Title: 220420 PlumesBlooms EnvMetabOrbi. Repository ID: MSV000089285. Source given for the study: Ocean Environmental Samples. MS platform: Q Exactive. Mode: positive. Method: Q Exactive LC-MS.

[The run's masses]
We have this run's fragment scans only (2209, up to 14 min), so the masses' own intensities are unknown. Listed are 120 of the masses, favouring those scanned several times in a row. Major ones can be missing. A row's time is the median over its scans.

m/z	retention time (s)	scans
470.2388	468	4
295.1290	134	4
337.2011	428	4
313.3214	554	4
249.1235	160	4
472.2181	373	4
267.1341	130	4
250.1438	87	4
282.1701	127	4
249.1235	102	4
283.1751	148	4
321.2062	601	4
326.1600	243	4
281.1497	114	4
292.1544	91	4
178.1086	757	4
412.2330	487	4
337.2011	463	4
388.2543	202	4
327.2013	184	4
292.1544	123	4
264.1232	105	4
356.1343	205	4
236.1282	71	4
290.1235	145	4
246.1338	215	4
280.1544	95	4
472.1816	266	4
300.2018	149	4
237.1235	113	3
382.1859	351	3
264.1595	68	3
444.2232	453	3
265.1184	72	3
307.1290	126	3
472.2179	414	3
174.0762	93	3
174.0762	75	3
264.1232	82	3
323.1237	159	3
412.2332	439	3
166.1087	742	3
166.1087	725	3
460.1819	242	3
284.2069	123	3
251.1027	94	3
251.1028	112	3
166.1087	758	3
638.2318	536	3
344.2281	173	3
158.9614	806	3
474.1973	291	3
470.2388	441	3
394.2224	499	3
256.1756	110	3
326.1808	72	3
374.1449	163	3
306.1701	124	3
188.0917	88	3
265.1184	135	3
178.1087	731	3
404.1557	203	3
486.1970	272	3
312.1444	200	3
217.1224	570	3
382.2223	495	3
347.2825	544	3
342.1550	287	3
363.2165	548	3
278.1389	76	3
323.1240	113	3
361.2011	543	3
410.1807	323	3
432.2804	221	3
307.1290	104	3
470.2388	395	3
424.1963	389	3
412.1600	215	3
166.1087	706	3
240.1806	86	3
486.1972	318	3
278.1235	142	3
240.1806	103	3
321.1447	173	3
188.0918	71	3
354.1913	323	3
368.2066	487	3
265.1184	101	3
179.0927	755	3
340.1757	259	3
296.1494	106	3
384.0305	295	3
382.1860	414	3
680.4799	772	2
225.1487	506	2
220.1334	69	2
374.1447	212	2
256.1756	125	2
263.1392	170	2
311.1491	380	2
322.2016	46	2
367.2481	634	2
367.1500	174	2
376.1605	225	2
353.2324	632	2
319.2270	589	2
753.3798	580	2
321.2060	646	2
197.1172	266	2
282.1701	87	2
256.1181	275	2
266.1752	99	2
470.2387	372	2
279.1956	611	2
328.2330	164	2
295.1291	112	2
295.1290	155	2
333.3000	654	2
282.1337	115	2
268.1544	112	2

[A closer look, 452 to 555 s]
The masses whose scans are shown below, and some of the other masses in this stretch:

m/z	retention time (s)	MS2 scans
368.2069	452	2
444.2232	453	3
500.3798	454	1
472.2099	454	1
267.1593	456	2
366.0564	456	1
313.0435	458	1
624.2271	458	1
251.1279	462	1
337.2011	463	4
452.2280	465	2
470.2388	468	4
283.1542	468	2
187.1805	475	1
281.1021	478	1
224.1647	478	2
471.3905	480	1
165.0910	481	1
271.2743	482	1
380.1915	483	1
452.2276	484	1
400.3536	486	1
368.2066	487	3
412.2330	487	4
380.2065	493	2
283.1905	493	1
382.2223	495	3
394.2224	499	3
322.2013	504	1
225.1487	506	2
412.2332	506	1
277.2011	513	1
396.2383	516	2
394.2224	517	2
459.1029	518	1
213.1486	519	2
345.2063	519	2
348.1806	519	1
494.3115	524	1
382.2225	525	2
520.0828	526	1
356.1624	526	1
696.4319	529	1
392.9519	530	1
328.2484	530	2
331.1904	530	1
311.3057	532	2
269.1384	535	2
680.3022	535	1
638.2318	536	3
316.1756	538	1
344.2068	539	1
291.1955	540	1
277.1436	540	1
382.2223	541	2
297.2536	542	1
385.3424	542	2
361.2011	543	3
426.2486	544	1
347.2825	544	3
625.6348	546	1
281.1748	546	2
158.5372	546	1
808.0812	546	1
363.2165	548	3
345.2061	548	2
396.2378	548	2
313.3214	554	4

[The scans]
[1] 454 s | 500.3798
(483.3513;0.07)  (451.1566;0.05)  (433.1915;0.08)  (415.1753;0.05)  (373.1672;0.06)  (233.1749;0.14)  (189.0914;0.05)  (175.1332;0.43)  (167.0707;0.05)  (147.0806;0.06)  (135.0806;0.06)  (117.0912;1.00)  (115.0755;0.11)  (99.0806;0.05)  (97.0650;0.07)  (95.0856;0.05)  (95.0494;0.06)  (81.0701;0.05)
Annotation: Likely PPG (8), CC(O)COC(C)COC(C)COC(C)COC(C)COC(C)COC(C)COC(C)CO or a close isomer (C24H50O9, [M+NH4]+). (p = 0.81). Class: Organooxygen compounds.
Annotated peaks: m/z 81.0701 C6H9+ | m/z 95.0494 C6H7O+ | m/z 95.0856 C7H11+ | m/z 97.0650 C6H9O+ | m/z 99.0806 C6H11O+ | m/z 115.0755 C6H11O2+ | m/z 117.0912 C6H13O2+ | m/z 135.0806 C9H11O+ | m/z 147.0806 C10H11O+ | m/z 167.0707 C9H11O3+ | m/z 175.1332 C9H19O3+ | m/z 189.0914 C12H13O2+ | m/z 233.1749 C12H25O4+
Structure candidates for C24H50O9 [M+NH4]+, most likely first: PPG (8), CC(O)COC(C)COC(C)COC(C)COC(C)COC(C)COC(C)COC(C)CO, p=0.22 | not listed, p=0.78

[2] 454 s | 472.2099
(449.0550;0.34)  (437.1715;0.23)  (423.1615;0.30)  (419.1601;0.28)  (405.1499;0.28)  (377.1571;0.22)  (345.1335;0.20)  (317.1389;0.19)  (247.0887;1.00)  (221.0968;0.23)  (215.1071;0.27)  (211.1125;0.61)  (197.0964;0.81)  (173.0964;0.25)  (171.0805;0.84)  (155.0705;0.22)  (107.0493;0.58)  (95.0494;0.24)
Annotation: Likely formula C23H31ClO7 ([M+NH4]+, ion C23H35ClNO7+). (p = 0.84).
Annotated peaks: m/z 95.0494 C6H7O+ | m/z 107.0493 C7H7O+ | m/z 155.0705 C8H11O3+ | m/z 171.0805 C12H11O+ | m/z 173.0964 C12H13O+ | m/z 197.0964 C14H13O+ | m/z 211.1125 C15H15O+ | m/z 215.1071 C14H15O2+ | m/z 221.0968 C16H13O+ | m/z 247.0887 C15H16ClO+ | m/z 317.1389 C15H24ClNO4+• | m/z 345.1335 C16H24ClNO5+•

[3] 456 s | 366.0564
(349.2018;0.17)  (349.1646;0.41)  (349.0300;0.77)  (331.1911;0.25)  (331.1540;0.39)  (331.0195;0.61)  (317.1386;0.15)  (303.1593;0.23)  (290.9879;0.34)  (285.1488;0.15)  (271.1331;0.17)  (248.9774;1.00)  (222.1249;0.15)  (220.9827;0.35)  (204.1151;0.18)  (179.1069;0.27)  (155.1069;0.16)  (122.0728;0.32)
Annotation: Precursor loses NH3 to 349.0300, H2O + NH3 to 331.0195. By mass alone: 155.1069 C9H15O2+. Candidate ion formulas, none certain: C17H17ClNO4S+ 0.33; C10H18NNaO10P+ 0.19. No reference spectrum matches.

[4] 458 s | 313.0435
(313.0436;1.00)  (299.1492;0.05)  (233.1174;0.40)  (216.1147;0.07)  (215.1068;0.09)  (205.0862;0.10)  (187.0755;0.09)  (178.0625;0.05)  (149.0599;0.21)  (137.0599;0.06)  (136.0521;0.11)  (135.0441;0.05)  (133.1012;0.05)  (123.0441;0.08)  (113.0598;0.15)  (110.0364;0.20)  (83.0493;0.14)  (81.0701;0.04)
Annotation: By mass alone: 123.0441 C7H7O2+, 83.0493 C5H7O+, 81.0701 C6H9+. Candidate ion formulas, none certain: C14H18BrO3+ 0.11. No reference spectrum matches.

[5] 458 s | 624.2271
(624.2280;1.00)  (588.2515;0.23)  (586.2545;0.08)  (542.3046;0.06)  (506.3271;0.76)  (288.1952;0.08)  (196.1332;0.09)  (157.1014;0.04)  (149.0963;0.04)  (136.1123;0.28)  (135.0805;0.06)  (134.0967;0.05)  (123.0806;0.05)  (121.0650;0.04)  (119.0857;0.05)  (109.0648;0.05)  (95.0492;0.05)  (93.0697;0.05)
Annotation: Precursor loses HCl to 588.2515. By mass alone: 157.1014 C12H13+, 149.0963 C10H13O+, 136.1123 C9H14N+, 135.0805 C9H11O+, 134.0967 C9H12N+, 123.0806 C8H11O+, 121.0650 C8H9O+, 119.0857 C9H11+, 109.0648 C7H9O+, 95.0492 C6H7O+, 93.0697 C7H9+. No confident formula. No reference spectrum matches.

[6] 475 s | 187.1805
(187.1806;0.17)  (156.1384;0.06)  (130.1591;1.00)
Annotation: Likely formula C10H22N2O ([M+H]+, ion C10H23N2O+). (p = 0.99).
Annotated peaks: m/z 130.1591 C8H20N+ loss of C2H3NO | m/z 156.1384 C9H18NO+ loss of CH5N | m/z 187.1806 C10H23N2O+ (precursor)
Structure candidates for C10H22N2O [M+H]+, most likely first: 1,1-dibutyl-3-methylurea, CCCCN(CCCC)C(=O)NC, p=0.31 | not listed, p=0.69

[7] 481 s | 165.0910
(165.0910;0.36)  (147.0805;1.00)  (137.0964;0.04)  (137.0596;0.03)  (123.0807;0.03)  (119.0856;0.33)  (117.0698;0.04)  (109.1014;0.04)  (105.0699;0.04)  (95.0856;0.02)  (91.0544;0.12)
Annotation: The ion is C10H13O2+. (p = 1.00).
Annotated peaks: m/z 91.0544 C7H7+ loss of C3H6O2 | m/z 105.0699 C8H9+ loss of C2H4O2 | m/z 117.0698 C9H9+ loss of CH4O2 | m/z 119.0856 C9H11+ loss of CH2O2 | m/z 137.0964 C9H13O+ loss of CO | m/z 147.0805 C10H11O+ loss of H2O | m/z 165.0910 C10H13O2+ (precursor)

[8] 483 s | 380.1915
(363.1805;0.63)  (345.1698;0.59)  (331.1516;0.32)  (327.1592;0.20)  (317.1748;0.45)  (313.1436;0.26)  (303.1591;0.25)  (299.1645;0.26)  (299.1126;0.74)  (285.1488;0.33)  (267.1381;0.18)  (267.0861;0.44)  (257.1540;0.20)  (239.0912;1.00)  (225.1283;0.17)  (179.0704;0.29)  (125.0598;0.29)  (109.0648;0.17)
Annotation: Best ion formula, uncertain: C16H30NO9+. This ion alone may not settle the call. Some main peaks are unassigned, so the spectrum may be mixed.

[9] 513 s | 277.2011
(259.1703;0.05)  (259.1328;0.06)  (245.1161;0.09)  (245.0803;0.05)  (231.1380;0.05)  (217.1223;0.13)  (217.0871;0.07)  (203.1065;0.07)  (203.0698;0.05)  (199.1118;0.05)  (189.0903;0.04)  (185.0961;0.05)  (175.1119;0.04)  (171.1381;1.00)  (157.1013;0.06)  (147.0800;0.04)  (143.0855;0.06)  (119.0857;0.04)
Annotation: Likely formula C14H28O5 ([M+H]+, ion C14H29O5+). (p = 0.96).
Annotated peaks: m/z 119.0857 C9H11+ | m/z 143.0855 C11H11+ | m/z 171.1381 C10H19O2+ | m/z 175.1119 C12H15O+
Structure candidates for C14H28O5 [M+H]+, most likely first: 2-[2-(2-hydroxyethoxy)ethoxy]ethyl octanoate, CCCCCCCC(=O)OCCOCCOCCO, p=0.18 | not listed, p=0.82

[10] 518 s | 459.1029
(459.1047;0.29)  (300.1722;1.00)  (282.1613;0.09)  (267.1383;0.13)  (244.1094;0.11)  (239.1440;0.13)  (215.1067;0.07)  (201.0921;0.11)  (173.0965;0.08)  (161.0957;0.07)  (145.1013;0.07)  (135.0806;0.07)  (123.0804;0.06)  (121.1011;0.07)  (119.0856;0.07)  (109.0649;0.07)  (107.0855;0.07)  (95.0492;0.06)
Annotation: By mass alone: 145.1013 C11H13+, 135.0806 C9H11O+, 123.0804 C8H11O+, 121.1011 C9H13+, 119.0856 C9H11+, 109.0649 C7H9O+, 107.0855 C8H11+, 95.0492 C6H7O+. No confident formula. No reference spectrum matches.

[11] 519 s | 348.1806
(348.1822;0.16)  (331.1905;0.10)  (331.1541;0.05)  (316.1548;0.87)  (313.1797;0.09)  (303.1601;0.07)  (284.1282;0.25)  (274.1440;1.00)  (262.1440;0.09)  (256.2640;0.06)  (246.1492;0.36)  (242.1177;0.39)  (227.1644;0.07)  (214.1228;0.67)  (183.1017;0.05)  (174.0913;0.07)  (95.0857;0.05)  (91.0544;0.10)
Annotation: Likely formula C19H25NO5 ([M+H]+, ion C19H26NO5+). (p = 0.97).
Annotated peaks: m/z 91.0544 C7H7+ | m/z 95.0857 C7H11+ | m/z 174.0913 C11H12NO+ | m/z 183.1017 C10H15O3+ | m/z 214.1228 C14H16NO+ | m/z 227.1644 C13H23O3+ | m/z 242.1177 C15H16NO2+ | m/z 246.1492 C15H20NO2+ | m/z 262.1440 C15H20NO3+ loss of C4H6O2 | m/z 274.1440 C16H20NO3+ loss of C3H6O2 | m/z 284.1282 C17H18NO3+ | m/z 303.1601 C18H23O4+ loss of CH3NO | m/z 316.1548 C18H22NO4+ loss of CH4O | m/z 331.1541 C19H23O5+ loss of NH3 | m/z 348.1822 C19H26NO5+ (precursor)

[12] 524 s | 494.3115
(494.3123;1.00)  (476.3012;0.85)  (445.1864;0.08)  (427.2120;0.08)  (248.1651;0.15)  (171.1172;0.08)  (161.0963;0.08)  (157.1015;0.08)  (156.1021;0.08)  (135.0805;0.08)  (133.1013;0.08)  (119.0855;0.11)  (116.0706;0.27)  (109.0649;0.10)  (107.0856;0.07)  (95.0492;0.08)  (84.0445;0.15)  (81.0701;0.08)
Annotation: The ion is C27H44NO7+. (p = 1.00).
Annotated peaks: m/z 81.0701 C6H9+ | m/z 84.0445 C4H6NO+ | m/z 95.0492 C6H7O+ | m/z 107.0856 C8H11+ | m/z 109.0649 C7H9O+ | m/z 116.0706 C5H10NO2+ | m/z 119.0855 C9H11+ | m/z 133.1013 C10H13+ | m/z 135.0805 C9H11O+ | m/z 156.1021 C8H14NO2+ | m/z 157.1015 C12H13+ | m/z 161.0963 C11H13O+ | m/z 171.1172 C13H15+ | m/z 248.1651 C15H22NO2+ | m/z 476.3012 C27H42NO6+ loss of H2O | m/z 494.3123 C27H44NO7+ (precursor)

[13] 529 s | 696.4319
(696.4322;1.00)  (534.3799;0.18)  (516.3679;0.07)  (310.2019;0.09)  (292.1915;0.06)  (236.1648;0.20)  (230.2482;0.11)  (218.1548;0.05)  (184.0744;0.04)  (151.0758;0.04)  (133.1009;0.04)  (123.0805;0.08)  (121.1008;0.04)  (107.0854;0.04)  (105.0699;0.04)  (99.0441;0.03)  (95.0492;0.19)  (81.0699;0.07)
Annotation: Best ion formula, uncertain: C37H62NO11+. (p = 0.59).
Annotated peaks: m/z 81.0699 C6H9+ | m/z 95.0492 C6H7O+ | m/z 99.0441 C5H7O2+ | m/z 105.0699 C8H9+ | m/z 107.0854 C8H11+ | m/z 121.1008 C9H13+ | m/z 123.0805 C8H11O+ | m/z 133.1009 C10H13+ | m/z 151.0758 C9H11O2+ | m/z 218.1548 C14H20NO+ | m/z 230.2482 C14H32NO+ | m/z 236.1648 C14H22NO2+ | m/z 292.1915 C17H26NO3+ | m/z 310.2019 C17H28NO4+ | m/z 516.3679 C31H50NO5+ | m/z 534.3799 C31H52NO6+ | m/z 696.4322 C37H62NO11+ (precursor)

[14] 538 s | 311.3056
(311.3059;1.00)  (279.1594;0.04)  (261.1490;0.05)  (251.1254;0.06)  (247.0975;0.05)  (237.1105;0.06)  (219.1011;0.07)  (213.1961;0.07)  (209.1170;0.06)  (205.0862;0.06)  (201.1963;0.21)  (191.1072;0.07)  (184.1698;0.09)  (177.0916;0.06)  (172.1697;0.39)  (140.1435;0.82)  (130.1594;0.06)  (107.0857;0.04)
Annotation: Likely formula C19H38N2O ([M+H]+, ion C19H39N2O+). (p = 0.92).
Annotated peaks: m/z 107.0857 C8H11+ | m/z 130.1594 C8H20N+ | m/z 140.1435 C9H18N+ | m/z 172.1697 C10H22NO+ | m/z 184.1698 C11H22NO+ | m/z 201.1963 C11H25N2O+ | m/z 213.1961 C12H25N2O+ loss of C7H14 | m/z 311.3059 C19H39N2O+ (precursor)

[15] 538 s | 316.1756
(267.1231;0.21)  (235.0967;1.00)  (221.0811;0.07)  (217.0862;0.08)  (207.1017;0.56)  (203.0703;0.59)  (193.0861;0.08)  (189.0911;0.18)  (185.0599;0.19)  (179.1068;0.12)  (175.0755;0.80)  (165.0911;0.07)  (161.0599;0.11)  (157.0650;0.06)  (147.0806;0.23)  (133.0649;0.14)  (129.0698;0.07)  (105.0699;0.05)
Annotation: Likely formula C15H22O6 ([M+NH4]+, ion C15H26NO6+). (p = 1.00).
Annotated peaks: m/z 105.0699 C8H9+ | m/z 129.0698 C10H9+ | m/z 133.0649 C9H9O+ | m/z 147.0806 C10H11O+ | m/z 157.0650 C11H9O+ | m/z 161.0599 C10H9O2+ | m/z 165.0911 C10H13O2+ | m/z 179.1068 C11H15O2+ | m/z 185.0599 C12H9O2+ | m/z 189.0911 C12H13O2+ | m/z 203.0703 C12H11O3+ | m/z 207.1017 C12H15O3+ | m/z 217.0862 C13H13O3+ | m/z 221.0811 C12H13O4+ | m/z 235.0967 C13H15O4+ | m/z 267.1231 C14H19O5+

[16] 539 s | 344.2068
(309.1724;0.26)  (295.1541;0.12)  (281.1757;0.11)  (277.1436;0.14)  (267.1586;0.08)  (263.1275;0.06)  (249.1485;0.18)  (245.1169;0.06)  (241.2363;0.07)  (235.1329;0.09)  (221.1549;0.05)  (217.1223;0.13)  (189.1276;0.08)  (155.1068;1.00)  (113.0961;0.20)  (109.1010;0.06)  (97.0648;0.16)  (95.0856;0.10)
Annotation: Likely formula C17H26O6 ([M+NH4]+, ion C17H30NO6+). (p = 0.96).
Annotated peaks: m/z 95.0856 C7H11+ | m/z 97.0648 C6H9O+ | m/z 109.1010 C8H13+ | m/z 113.0961 C7H13O+ | m/z 155.1068 C9H15O2+ | m/z 189.1276 C13H17O+ | m/z 217.1223 C14H17O2+ | m/z 235.1329 C14H19O3+ | m/z 245.1169 C15H17O3+ | m/z 249.1485 C15H21O3+ | m/z 263.1275 C15H19O4+ | m/z 267.1586 C15H23O4+ loss of C2H7NO2 | m/z 277.1436 C16H21O4+ | m/z 281.1757 C16H25O4+ loss of CH5NO2 | m/z 295.1541 C16H23O5+

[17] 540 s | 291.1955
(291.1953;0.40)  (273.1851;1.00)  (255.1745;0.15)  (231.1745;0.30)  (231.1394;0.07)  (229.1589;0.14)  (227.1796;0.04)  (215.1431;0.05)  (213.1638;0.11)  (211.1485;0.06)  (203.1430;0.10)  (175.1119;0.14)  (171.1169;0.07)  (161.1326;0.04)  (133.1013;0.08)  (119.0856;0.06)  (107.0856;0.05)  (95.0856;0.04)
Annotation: Likely formula C18H26O3 ([M+H]+, ion C18H27O3+). (p = 0.97).
Annotated peaks: m/z 95.0856 C7H11+ | m/z 107.0856 C8H11+ | m/z 119.0856 C9H11+ | m/z 133.1013 C10H13+ | m/z 161.1326 C12H17+ | m/z 171.1169 C13H15+ | m/z 175.1119 C12H15O+ | m/z 203.1430 C14H19O+ loss of C4H8O2 | m/z 211.1485 C16H19+ | m/z 213.1638 C16H21+ loss of C2H6O3 | m/z 215.1431 C15H19O+ loss of C3H8O2 | m/z 227.1796 C17H23+ loss of CH2O2 + H2O | m/z 229.1589 C16H21O+ loss of C2H6O2 | m/z 231.1745 C16H23O+ loss of C2H4O2 | m/z 255.1745 C18H23O+ loss of 2 H2O | m/z 273.1851 C18H25O2+ loss of H2O | m/z 291.1953 C18H27O3+ (precursor)

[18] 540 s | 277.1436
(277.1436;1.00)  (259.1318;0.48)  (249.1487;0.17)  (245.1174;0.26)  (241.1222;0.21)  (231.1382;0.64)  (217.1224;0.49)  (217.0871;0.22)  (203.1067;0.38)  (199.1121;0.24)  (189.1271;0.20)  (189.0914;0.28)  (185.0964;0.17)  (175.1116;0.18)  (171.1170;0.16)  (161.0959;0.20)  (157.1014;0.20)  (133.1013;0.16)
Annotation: The ion is C16H21O4+. (p = 1.00).
Annotated peaks: m/z 133.1013 C10H13+ | m/z 157.1014 C12H13+ | m/z 161.0959 C11H13O+ | m/z 171.1170 C13H15+ | m/z 175.1116 C12H15O+ | m/z 185.0964 C13H13O+ loss of C3H8O3 | m/z 189.0914 C12H13O2+ loss of C4H8O2 | m/z 189.1271 C13H17O+ loss of C3H4O3 | m/z 199.1121 C14H15O+ loss of C2H6O3 | m/z 203.1067 C13H15O2+ loss of C3H6O2 | m/z 217.0871 C13H13O3+ loss of C3H8O | m/z 217.1224 C14H17O2+ loss of C2H4O2 | m/z 231.1382 C15H19O2+ loss of CH2O2 | m/z 241.1222 C16H17O2+ loss of 2 H2O | m/z 245.1174 C15H17O3+ loss of CH4O | m/z 249.1487 C15H21O3+ loss of CO | m/z 277.1436 C16H21O4+ (precursor)

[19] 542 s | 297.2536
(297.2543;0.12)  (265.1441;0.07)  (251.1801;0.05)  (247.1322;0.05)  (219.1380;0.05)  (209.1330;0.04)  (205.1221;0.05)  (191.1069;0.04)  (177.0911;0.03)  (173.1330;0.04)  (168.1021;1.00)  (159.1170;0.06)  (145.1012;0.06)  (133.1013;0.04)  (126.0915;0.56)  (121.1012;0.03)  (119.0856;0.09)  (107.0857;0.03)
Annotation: Likely formula C17H32N2O2 ([M+H]+, ion C17H33N2O2+). (p = 0.90).
Annotated peaks: m/z 119.0856 C9H11+ | m/z 126.0915 C7H12NO+ | m/z 133.1013 C10H13+ | m/z 145.1012 C11H13+ | m/z 159.1170 C12H15+ | m/z 168.1021 C9H14NO2+ | m/z 297.2543 C17H33N2O2+ (precursor)

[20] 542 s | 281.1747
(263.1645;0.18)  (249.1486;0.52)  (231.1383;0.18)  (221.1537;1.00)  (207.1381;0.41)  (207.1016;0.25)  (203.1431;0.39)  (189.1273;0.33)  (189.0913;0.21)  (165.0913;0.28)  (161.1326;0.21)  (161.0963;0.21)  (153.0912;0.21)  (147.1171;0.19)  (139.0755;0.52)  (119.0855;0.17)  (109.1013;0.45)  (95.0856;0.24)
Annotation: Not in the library, but it fragments like Methyl jasmonate (CCC=CCC1C(=O)CCC1CC(=O)OC) offset by +56.0262 = +C3H4O. Ion C16H25O4+, neutral C16H24O4. The scaffold is a hypothesis.
Annotated peaks: m/z 95.0856 C7H11+ | m/z 109.1013 C8H13+ | m/z 119.0855 C9H11+ | m/z 139.0755 C8H11O2+ | m/z 147.1171 C11H15+ | m/z 153.0912 C9H13O2+ | m/z 161.0963 C11H13O+ | m/z 161.1326 C12H17+ | m/z 165.0913 C10H13O2+ | m/z 189.1273 C13H17O+ loss of C3H8O3 | m/z 203.1431 C14H19O+ loss of C2H6O3 | m/z 207.1016 C12H15O3+ loss of C4H10O | m/z 207.1381 C13H19O2+ loss of C3H6O2 | m/z 221.1537 C14H21O2+ loss of C2H4O2 | m/z 231.1383 C15H19O2+ | m/z 249.1486 C15H21O3+ loss of CH4O | m/z 263.1645 C16H23O3+ loss of H2O

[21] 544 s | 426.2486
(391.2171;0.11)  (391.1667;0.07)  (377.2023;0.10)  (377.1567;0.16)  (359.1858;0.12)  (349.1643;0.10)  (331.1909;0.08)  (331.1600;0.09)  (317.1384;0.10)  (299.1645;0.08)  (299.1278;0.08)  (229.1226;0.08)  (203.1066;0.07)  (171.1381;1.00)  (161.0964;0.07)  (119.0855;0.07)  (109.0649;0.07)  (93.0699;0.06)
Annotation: Likely formula C22H32O7 ([M+NH4]+, ion C22H36NO7+). (p = 0.93).
Annotated peaks: m/z 93.0699 C7H9+ | m/z 109.0649 C7H9O+ | m/z 119.0855 C9H11+ | m/z 161.0964 C11H13O+ | m/z 171.1381 C10H19O2+ | m/z 203.1066 C13H15O2+ | m/z 229.1226 C15H17O2+ | m/z 299.1645 C19H23O3+ | m/z 331.1909 C20H27O4+ | m/z 349.1643 C19H25O6+ | m/z 359.1858 C21H27O5+

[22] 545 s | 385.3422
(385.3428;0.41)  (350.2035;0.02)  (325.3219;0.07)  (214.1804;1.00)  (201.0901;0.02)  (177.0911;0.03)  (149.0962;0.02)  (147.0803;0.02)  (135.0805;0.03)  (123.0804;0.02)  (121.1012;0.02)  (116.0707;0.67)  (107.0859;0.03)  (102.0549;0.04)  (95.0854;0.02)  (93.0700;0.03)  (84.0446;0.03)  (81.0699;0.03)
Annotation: Likely formula C22H44N2O3 ([M+H]+, ion C22H45N2O3+). (p = 0.96). Class: Organonitrogen compounds.
Annotated peaks: m/z 116.0707 C5H10NO2+ | m/z 214.1804 C12H24NO2+ | m/z 325.3219 C20H41N2O+ loss of C2H4O2 | m/z 385.3428 C22H45N2O3+ (precursor)

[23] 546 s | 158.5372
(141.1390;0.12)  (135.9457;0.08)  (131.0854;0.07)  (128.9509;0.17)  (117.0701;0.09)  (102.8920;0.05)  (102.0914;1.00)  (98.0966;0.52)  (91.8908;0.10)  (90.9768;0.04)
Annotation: No confident formula. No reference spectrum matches.

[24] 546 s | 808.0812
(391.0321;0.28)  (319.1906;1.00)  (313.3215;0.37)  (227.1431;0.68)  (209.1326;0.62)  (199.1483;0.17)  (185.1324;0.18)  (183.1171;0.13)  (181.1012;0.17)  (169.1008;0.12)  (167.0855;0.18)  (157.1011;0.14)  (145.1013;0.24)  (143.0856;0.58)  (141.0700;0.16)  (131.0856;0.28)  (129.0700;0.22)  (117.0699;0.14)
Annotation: By mass alone: 157.1011 C12H13+, 145.1013 C11H13+, 143.0856 C11H11+, 141.0700 C11H9+, 131.0856 C10H11+, 129.0700 C10H9+, 117.0699 C9H9+. No confident formula. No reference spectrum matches.

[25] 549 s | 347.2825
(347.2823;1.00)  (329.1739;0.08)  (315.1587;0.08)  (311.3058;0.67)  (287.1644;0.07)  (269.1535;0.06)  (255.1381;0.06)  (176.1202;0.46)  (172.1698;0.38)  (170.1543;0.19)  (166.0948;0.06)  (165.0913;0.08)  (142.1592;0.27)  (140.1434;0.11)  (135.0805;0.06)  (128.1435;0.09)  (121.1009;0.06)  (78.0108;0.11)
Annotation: Precursor loses HCl to 311.3058. By mass alone: 172.1698 C10H22NO+, 170.1543 C10H20NO+, 142.1592 C9H20N+, 140.1434 C9H18N+, 135.0805 C9H11O+, 128.1435 C8H18N+, 121.1009 C9H13+. No confident formula. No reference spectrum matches.

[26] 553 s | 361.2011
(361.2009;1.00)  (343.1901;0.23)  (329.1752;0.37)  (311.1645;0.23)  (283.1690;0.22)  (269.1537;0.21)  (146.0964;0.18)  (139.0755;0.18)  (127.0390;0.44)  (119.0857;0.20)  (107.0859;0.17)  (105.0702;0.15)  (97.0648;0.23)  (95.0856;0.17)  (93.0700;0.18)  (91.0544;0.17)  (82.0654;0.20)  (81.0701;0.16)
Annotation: The ion is C21H29O5+. (p = 1.00).
Annotated peaks: m/z 81.0701 C6H9+ | m/z 91.0544 C7H7+ | m/z 93.0700 C7H9+ | m/z 95.0856 C7H11+ | m/z 97.0648 C6H9O+ | m/z 105.0702 C8H9+ | m/z 107.0859 C8H11+ | m/z 119.0857 C9H11+ | m/z 127.0390 C6H7O3+ | m/z 139.0755 C8H11O2+ | m/z 269.1537 C18H21O2+ loss of C3H8O3 | m/z 283.1690 C19H23O2+ loss of C2H6O3 | m/z 311.1645 C20H23O3+ | m/z 329.1752 C20H25O4+ loss of CH4O | m/z 343.1901 C21H27O4+ loss of H2O | m/z 361.2009 C21H29O5+ (precursor)

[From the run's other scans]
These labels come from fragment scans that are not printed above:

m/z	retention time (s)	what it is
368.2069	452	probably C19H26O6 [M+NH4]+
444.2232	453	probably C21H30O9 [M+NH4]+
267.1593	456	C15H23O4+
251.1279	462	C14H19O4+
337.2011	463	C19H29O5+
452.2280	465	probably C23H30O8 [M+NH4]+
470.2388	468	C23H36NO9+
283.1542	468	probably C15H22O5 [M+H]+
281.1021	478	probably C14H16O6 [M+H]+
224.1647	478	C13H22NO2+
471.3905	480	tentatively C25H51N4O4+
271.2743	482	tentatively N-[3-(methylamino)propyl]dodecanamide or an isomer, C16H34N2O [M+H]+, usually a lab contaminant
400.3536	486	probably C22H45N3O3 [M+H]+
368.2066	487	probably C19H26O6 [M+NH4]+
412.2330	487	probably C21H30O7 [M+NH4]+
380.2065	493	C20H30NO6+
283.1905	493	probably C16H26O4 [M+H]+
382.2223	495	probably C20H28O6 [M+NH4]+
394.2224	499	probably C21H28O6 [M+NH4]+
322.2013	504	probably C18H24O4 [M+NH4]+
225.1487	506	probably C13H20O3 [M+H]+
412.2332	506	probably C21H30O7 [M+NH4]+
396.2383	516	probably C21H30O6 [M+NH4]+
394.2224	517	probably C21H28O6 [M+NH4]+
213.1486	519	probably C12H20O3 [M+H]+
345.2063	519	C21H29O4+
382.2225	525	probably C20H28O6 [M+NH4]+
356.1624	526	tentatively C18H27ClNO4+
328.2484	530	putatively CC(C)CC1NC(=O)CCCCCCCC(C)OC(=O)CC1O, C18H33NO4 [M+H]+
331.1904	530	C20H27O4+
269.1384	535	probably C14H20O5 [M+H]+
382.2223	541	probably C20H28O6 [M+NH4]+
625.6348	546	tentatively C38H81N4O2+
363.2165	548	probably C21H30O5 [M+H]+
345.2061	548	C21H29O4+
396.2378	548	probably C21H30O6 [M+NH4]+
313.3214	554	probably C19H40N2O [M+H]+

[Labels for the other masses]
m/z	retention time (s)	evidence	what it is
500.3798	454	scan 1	likely PPG (8) or an isomer, C24H50O9 [M+NH4]+, usually a lab contaminant
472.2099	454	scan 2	probably C23H31ClO7 [M+NH4]+
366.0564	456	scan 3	unknown
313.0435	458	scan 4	unknown
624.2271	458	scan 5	unknown
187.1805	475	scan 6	probably C10H22N2O [M+H]+
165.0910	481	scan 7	C10H13O2+
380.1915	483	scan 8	tentatively C16H30NO9+ (the spectrum may be mixed)
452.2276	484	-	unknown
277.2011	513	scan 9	probably C14H28O5 [M+H]+
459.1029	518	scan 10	unknown
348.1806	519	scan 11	probably C19H25NO5 [M+H]+
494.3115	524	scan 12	C27H44NO7+
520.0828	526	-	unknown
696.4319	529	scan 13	tentatively C37H62NO11+
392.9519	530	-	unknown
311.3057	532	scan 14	probably C19H38N2O [M+H]+
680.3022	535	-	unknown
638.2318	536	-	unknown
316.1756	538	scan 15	probably C15H22O6 [M+NH4]+
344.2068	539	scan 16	probably C17H26O6 [M+NH4]+
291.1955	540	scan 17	probably C18H26O3 [M+H]+
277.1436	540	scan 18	C16H21O4+
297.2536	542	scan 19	probably C17H32N2O2 [M+H]+
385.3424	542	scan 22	probably C22H44N2O3 [M+H]+
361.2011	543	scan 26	C21H29O5+
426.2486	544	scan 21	probably C22H32O7 [M+NH4]+
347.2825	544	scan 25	unknown
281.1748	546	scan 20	C16H25O4+
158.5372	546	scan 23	unknown
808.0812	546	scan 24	unknown